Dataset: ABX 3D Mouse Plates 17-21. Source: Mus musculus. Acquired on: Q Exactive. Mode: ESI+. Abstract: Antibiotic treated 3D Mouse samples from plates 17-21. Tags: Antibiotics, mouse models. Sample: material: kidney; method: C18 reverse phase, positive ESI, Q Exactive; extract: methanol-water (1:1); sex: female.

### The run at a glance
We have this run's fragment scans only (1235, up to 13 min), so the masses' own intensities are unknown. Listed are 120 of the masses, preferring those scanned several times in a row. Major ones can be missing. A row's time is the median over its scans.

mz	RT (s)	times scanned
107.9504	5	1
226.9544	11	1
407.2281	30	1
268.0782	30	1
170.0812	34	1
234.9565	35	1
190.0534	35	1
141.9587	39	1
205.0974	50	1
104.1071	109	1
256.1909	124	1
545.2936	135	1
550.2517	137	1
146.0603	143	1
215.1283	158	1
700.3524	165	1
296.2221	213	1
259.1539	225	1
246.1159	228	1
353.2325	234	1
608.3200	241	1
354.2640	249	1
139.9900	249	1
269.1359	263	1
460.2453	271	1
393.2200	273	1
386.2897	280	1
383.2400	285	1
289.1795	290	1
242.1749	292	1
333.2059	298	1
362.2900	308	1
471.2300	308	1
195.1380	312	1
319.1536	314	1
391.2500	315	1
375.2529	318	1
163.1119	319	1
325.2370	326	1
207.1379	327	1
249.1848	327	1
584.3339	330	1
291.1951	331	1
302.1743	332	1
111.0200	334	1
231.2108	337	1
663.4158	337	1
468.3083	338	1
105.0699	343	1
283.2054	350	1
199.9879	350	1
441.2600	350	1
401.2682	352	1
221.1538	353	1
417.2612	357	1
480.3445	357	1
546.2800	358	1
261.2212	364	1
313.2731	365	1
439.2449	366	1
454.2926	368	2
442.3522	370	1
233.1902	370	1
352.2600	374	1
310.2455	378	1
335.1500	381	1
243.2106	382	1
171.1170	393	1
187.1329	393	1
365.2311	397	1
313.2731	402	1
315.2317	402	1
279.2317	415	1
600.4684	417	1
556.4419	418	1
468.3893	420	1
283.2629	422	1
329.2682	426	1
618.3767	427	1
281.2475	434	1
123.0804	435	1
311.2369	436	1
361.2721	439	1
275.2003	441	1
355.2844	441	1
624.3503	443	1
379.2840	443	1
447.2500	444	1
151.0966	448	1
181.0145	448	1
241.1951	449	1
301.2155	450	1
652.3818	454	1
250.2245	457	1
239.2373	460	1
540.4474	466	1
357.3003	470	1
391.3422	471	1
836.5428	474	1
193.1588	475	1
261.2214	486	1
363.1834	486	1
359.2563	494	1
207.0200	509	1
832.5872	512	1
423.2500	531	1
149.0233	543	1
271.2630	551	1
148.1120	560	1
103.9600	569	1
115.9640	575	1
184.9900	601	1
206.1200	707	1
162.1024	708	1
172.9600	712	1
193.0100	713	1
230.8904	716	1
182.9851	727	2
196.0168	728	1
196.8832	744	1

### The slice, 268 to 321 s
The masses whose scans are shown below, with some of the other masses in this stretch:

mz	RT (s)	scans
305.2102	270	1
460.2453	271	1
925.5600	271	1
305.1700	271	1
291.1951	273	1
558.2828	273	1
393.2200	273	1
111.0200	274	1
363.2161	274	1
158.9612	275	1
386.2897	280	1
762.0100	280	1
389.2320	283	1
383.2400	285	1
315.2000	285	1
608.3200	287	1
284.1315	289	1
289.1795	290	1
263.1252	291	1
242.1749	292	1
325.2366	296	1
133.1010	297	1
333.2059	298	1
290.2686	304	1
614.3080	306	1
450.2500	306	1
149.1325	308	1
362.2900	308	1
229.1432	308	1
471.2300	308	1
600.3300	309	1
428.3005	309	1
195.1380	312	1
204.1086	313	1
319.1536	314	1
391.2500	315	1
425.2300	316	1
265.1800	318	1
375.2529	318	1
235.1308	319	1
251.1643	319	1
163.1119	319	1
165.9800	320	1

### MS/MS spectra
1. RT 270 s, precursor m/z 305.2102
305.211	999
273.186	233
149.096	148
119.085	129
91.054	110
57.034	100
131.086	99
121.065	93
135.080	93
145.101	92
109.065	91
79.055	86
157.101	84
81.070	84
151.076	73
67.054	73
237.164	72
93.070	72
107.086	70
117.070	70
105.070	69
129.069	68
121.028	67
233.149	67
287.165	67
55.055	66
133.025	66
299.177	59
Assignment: Ion formula probably C19H29O3+.
Peak formulas, by exact mass: 55.055 = C4H7+ | 57.034 = C3H5O+ | 67.054 = C5H7+ | 79.055 = C6H7+ | 81.070 = C6H9+ | 91.054 = C7H7+ | 93.070 = C7H9+ | 105.070 = C8H9+ | 107.086 = C8H11+ | 109.065 = C7H9O+ | 117.070 = C9H9+ | 119.085 = C9H11+ | 121.028 = C7H5O2+ | 121.065 = C8H9O+ | 129.069 = C10H9+ | 131.086 = C10H11+ | 135.080 = C9H11O+ | 145.101 = C11H13+ | 149.096 = C10H13O+ | 151.076 = C9H11O2+ | 157.101 = C12H13+ | 237.164 = C18H21+ | 273.186 = C18H25O2+ loss of CH4O | 305.211 = precursor

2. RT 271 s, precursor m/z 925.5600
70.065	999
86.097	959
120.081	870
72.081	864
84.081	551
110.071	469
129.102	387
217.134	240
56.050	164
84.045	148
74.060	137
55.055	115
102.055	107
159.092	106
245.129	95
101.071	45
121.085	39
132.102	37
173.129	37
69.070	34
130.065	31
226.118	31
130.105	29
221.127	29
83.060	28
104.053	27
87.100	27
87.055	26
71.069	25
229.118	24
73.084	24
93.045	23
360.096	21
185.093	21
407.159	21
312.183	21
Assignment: Small ions: 159.092 C10H11N2+, 129.102 C6H13N2O+, 120.081 C8H10N+, 110.071 C5H8N3+, 102.055 C4H8NO2+, 86.097 C5H12N+, 84.081 C5H10N+, 84.045 C4H6NO+, 74.060 C3H8NO+, 72.081 C4H10N+, 70.065 C4H8N+, 56.050 C3H6N+, 55.055 C4H7+. Commonly read as 120.081 (phenylalanine immonium), 110.071 (histidine immonium), 86.097 (leucine or isoleucine immonium), though other structures fit.

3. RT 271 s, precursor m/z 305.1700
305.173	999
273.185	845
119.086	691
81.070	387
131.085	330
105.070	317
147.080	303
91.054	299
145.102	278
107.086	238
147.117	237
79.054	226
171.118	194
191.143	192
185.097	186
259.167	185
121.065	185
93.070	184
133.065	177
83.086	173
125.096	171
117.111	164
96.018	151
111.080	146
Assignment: Small ions: 147.117 C11H15+, 145.102 C11H13+, 125.096 C8H13O+, 121.065 C8H9O+, 119.086 C9H11+, 107.086 C8H11+, 105.070 C8H9+, 93.070 C7H9+, 91.054 C7H7+, 83.086 C6H11+, 81.070 C6H9+, 79.054 C6H7+. Commonly read as 91.054 (benzyl or tropylium), though other structures fit.

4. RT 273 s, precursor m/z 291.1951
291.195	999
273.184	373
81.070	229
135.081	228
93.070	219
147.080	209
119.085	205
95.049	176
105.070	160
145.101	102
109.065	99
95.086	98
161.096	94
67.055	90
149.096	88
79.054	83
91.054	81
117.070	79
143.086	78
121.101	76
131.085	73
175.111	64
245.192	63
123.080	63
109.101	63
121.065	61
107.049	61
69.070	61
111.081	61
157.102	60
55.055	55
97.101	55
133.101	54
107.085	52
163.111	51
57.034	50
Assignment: Composition C18H27O3+; not identified further.
Peak formulas, by exact mass: 55.055 = C4H7+ | 57.034 = C3H5O+ | 67.055 = C5H7+ | 69.070 = C5H9+ | 79.054 = C6H7+ | 81.070 = C6H9+ | 91.054 = C7H7+ | 93.070 = C7H9+ | 95.049 = C6H7O+ | 95.086 = C7H11+ | 97.101 = C7H13+ | 105.070 = C8H9+ | 107.049 = C7H7O+ | 107.085 = C8H11+ | 109.065 = C7H9O+ | 109.101 = C8H13+ | 111.081 = C7H11O+ | 117.070 = C9H9+ | 119.085 = C9H11+ | 121.065 = C8H9O+ | 121.101 = C9H13+ | 123.080 = C8H11O+ | 131.085 = C10H11+ | 133.101 = C10H13+ | 135.081 = C9H11O+ | 143.086 = C11H11+ | 145.101 = C11H13+ | 147.080 = C10H11O+ | 149.096 = C10H13O+ | 157.102 = C12H13+ | 161.096 = C11H13O+ | 163.111 = C11H15O+ | 175.111 = C12H15O+ | 291.195 = precursor

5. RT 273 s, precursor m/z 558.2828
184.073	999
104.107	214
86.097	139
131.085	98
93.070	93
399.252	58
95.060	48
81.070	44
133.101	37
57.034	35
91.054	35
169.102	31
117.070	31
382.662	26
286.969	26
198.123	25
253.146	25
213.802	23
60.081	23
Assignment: Small ions: 131.085 C10H11+, 104.107 C5H14NO+, 93.070 C7H9+, 86.097 C5H12N+. Commonly read as 104.107 (choline), though other structures fit.

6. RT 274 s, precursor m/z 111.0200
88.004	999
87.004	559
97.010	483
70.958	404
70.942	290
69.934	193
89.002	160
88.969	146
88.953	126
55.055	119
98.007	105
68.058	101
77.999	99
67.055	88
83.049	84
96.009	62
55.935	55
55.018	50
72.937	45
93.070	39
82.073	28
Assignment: No confident match or formula.

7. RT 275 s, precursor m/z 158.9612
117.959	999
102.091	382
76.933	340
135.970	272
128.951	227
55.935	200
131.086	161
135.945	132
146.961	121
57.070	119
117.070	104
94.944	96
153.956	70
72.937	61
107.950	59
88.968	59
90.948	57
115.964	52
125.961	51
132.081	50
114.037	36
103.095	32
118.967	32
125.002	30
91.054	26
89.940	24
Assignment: Likely inorganic or metal-containing ion.

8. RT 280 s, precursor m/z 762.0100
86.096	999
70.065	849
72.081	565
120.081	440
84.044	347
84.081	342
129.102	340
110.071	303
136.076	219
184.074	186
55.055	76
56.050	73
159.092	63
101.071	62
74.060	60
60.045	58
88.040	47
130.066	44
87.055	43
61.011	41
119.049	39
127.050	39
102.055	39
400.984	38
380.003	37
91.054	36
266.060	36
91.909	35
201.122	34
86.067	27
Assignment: Small ions: 159.092 C10H11N2+, 136.076 C8H10NO+, 129.102 C6H13N2O+, 120.081 C8H10N+, 110.071 C5H8N3+, 101.071 C4H9N2O+, 86.096 C5H12N+, 84.081 C5H10N+, 84.044 C4H6NO+, 74.060 C3H8NO+, 72.081 C4H10N+, 70.065 C4H8N+, 60.045 C2H6NO+, 56.050 C3H6N+, 55.055 C4H7+. Commonly read as 136.076 (tyrosine immonium), 120.081 (phenylalanine immonium), 110.071 (histidine immonium), though other structures fit.

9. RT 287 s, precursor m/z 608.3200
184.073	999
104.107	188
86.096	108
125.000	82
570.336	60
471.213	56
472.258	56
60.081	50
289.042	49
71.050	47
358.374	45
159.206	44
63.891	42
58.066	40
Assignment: Tentative formulas, best first: C28H51NO11P+ 0.52. If right, neutral C28H50NO11P, [M+H]+. Assuming C28H51NO11P+: fragment formulas: 184.073 C5H15NO4P+, 125.000 C2H6O4P+, 104.107 C5H14NO+, 86.096 C5H12N+, 71.050 C4H7O+, 60.081 C3H10N+, 58.066 C3H8N+.

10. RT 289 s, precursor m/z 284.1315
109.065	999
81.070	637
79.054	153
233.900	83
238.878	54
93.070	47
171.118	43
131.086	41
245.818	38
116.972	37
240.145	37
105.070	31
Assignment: Tentative formulas, best first: C14H22NO3S+ 0.79. If right, neutral C14H21NO3S, [M+H]+. Assuming C14H22NO3S+: peaks explained: 131.086 C10H11+, 109.065 C7H9O+, 93.070 C7H9+, 81.070 C6H9+, 79.054 C6H7+.

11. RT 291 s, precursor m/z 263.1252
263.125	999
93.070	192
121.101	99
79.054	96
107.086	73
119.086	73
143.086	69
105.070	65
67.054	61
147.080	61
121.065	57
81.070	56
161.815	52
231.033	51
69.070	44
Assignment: Ion formula probably C13H20NaO4+. This ion alone may not settle the call.
Peak formulas, by exact mass: 67.054 = C5H7+ | 69.070 = C5H9+ | 79.054 = C6H7+ | 81.070 = C6H9+ | 93.070 = C7H9+ | 105.070 = C8H9+ | 107.086 = C8H11+ | 119.086 = C9H11+ | 121.065 = C8H9O+ | 121.101 = C9H13+ | 143.086 = C11H11+ | 147.080 = C10H11O+ | 263.125 = precursor

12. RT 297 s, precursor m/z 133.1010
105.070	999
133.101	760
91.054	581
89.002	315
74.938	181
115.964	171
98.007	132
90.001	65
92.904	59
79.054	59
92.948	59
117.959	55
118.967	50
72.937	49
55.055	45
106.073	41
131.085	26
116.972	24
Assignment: Likely formula C10H14O ([M+H-H2O]+, ion C10H13+). A better scan would help confirm this.
Peak formulas, by exact mass: 55.055 = C4H7+ loss of C6H6 | 79.054 = C6H7+ loss of C4H6 | 91.054 = C7H7+ loss of C3H6 | 105.070 = C8H9+ loss of C2H4 | 133.101 = precursor
Possible structures for C10H14O [M+H-H2O]+ (probability): 4-tert-Butylphenol, CC(C)(C)c1ccc(O)cc1 (12%) | p-Cymen-8-ol, Cc1ccc(C(C)(C)O)cc1 (4%) | Cuminyl alcohol, CC(C)c1ccc(CO)cc1 (3%) | other (81%)

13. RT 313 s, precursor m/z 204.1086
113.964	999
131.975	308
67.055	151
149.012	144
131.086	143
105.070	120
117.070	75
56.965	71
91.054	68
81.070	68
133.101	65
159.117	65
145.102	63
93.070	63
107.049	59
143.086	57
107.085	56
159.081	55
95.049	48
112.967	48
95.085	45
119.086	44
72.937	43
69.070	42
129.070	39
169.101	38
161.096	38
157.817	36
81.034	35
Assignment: Unknown.

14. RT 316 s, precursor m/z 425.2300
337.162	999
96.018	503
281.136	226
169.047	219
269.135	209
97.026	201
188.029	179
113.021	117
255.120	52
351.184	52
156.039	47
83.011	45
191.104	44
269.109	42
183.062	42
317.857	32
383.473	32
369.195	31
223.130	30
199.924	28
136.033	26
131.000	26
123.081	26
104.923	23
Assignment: Ion formula probably C21H38KO6+. This ion alone may not settle the call.

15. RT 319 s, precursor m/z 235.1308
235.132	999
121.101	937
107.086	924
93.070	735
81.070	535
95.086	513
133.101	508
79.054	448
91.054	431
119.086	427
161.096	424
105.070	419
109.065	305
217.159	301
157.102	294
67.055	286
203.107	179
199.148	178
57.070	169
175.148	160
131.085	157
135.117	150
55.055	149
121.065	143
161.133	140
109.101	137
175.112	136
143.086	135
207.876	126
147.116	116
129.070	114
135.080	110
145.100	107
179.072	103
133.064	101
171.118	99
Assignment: Ion formula probably C12H20NaO3+. The call may need more than this one scan.
Peak formulas, by exact mass: 55.055 = C4H7+ | 57.070 = C4H9+ | 67.055 = C5H7+ | 79.054 = C6H7+ | 81.070 = C6H9+ | 91.054 = C7H7+ | 93.070 = C7H9+ | 95.086 = C7H11+ | 105.070 = C8H9+ | 107.086 = C8H11+ | 109.065 = C7H9O+ | 109.101 = C8H13+ | 119.086 = C9H11+ | 121.065 = C8H9O+ | 121.101 = C9H13+ | 129.070 = C10H9+ | 131.085 = C10H11+ | 133.064 = C9H9O+ | 133.101 = C10H13+ | 135.080 = C9H11O+ | 135.117 = C10H15+ | 143.086 = C11H11+ | 145.100 = C11H13+ | 147.116 = C11H15+ | 157.102 = C12H13+ | 161.096 = C11H13O+ | 161.133 = C12H17+ | 175.112 = C12H15O+ | 235.132 = precursor

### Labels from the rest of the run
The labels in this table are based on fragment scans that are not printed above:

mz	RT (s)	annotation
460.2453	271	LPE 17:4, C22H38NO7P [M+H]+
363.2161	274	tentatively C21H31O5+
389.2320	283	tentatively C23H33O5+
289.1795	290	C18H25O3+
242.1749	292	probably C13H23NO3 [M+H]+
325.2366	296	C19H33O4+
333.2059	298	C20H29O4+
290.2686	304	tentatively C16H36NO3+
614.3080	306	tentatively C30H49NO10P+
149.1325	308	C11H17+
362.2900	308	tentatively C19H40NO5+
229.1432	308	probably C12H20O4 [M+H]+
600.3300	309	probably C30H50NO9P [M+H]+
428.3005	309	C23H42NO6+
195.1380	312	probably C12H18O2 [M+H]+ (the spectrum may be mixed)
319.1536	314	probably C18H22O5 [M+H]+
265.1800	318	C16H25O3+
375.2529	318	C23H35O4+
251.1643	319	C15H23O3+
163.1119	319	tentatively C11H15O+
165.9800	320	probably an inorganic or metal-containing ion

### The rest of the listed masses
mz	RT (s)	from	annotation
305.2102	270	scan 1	tentatively C19H29O3+
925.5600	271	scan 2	no label
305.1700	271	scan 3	no label
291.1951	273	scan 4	C18H27O3+
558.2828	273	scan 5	no label
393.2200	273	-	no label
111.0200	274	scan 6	no label
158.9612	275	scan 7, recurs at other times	probably an inorganic or metal-containing ion (perhaps background, or a peak's tail)
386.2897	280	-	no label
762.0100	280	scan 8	no label
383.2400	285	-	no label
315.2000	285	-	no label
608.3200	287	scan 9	no label
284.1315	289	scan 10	no label
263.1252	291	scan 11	tentatively C13H20NaO4+
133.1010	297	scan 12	probably C10H14O [M+H-H2O]+
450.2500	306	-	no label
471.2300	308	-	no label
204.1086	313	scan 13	no label
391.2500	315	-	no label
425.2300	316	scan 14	tentatively C21H38KO6+
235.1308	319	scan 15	tentatively C12H20NaO3+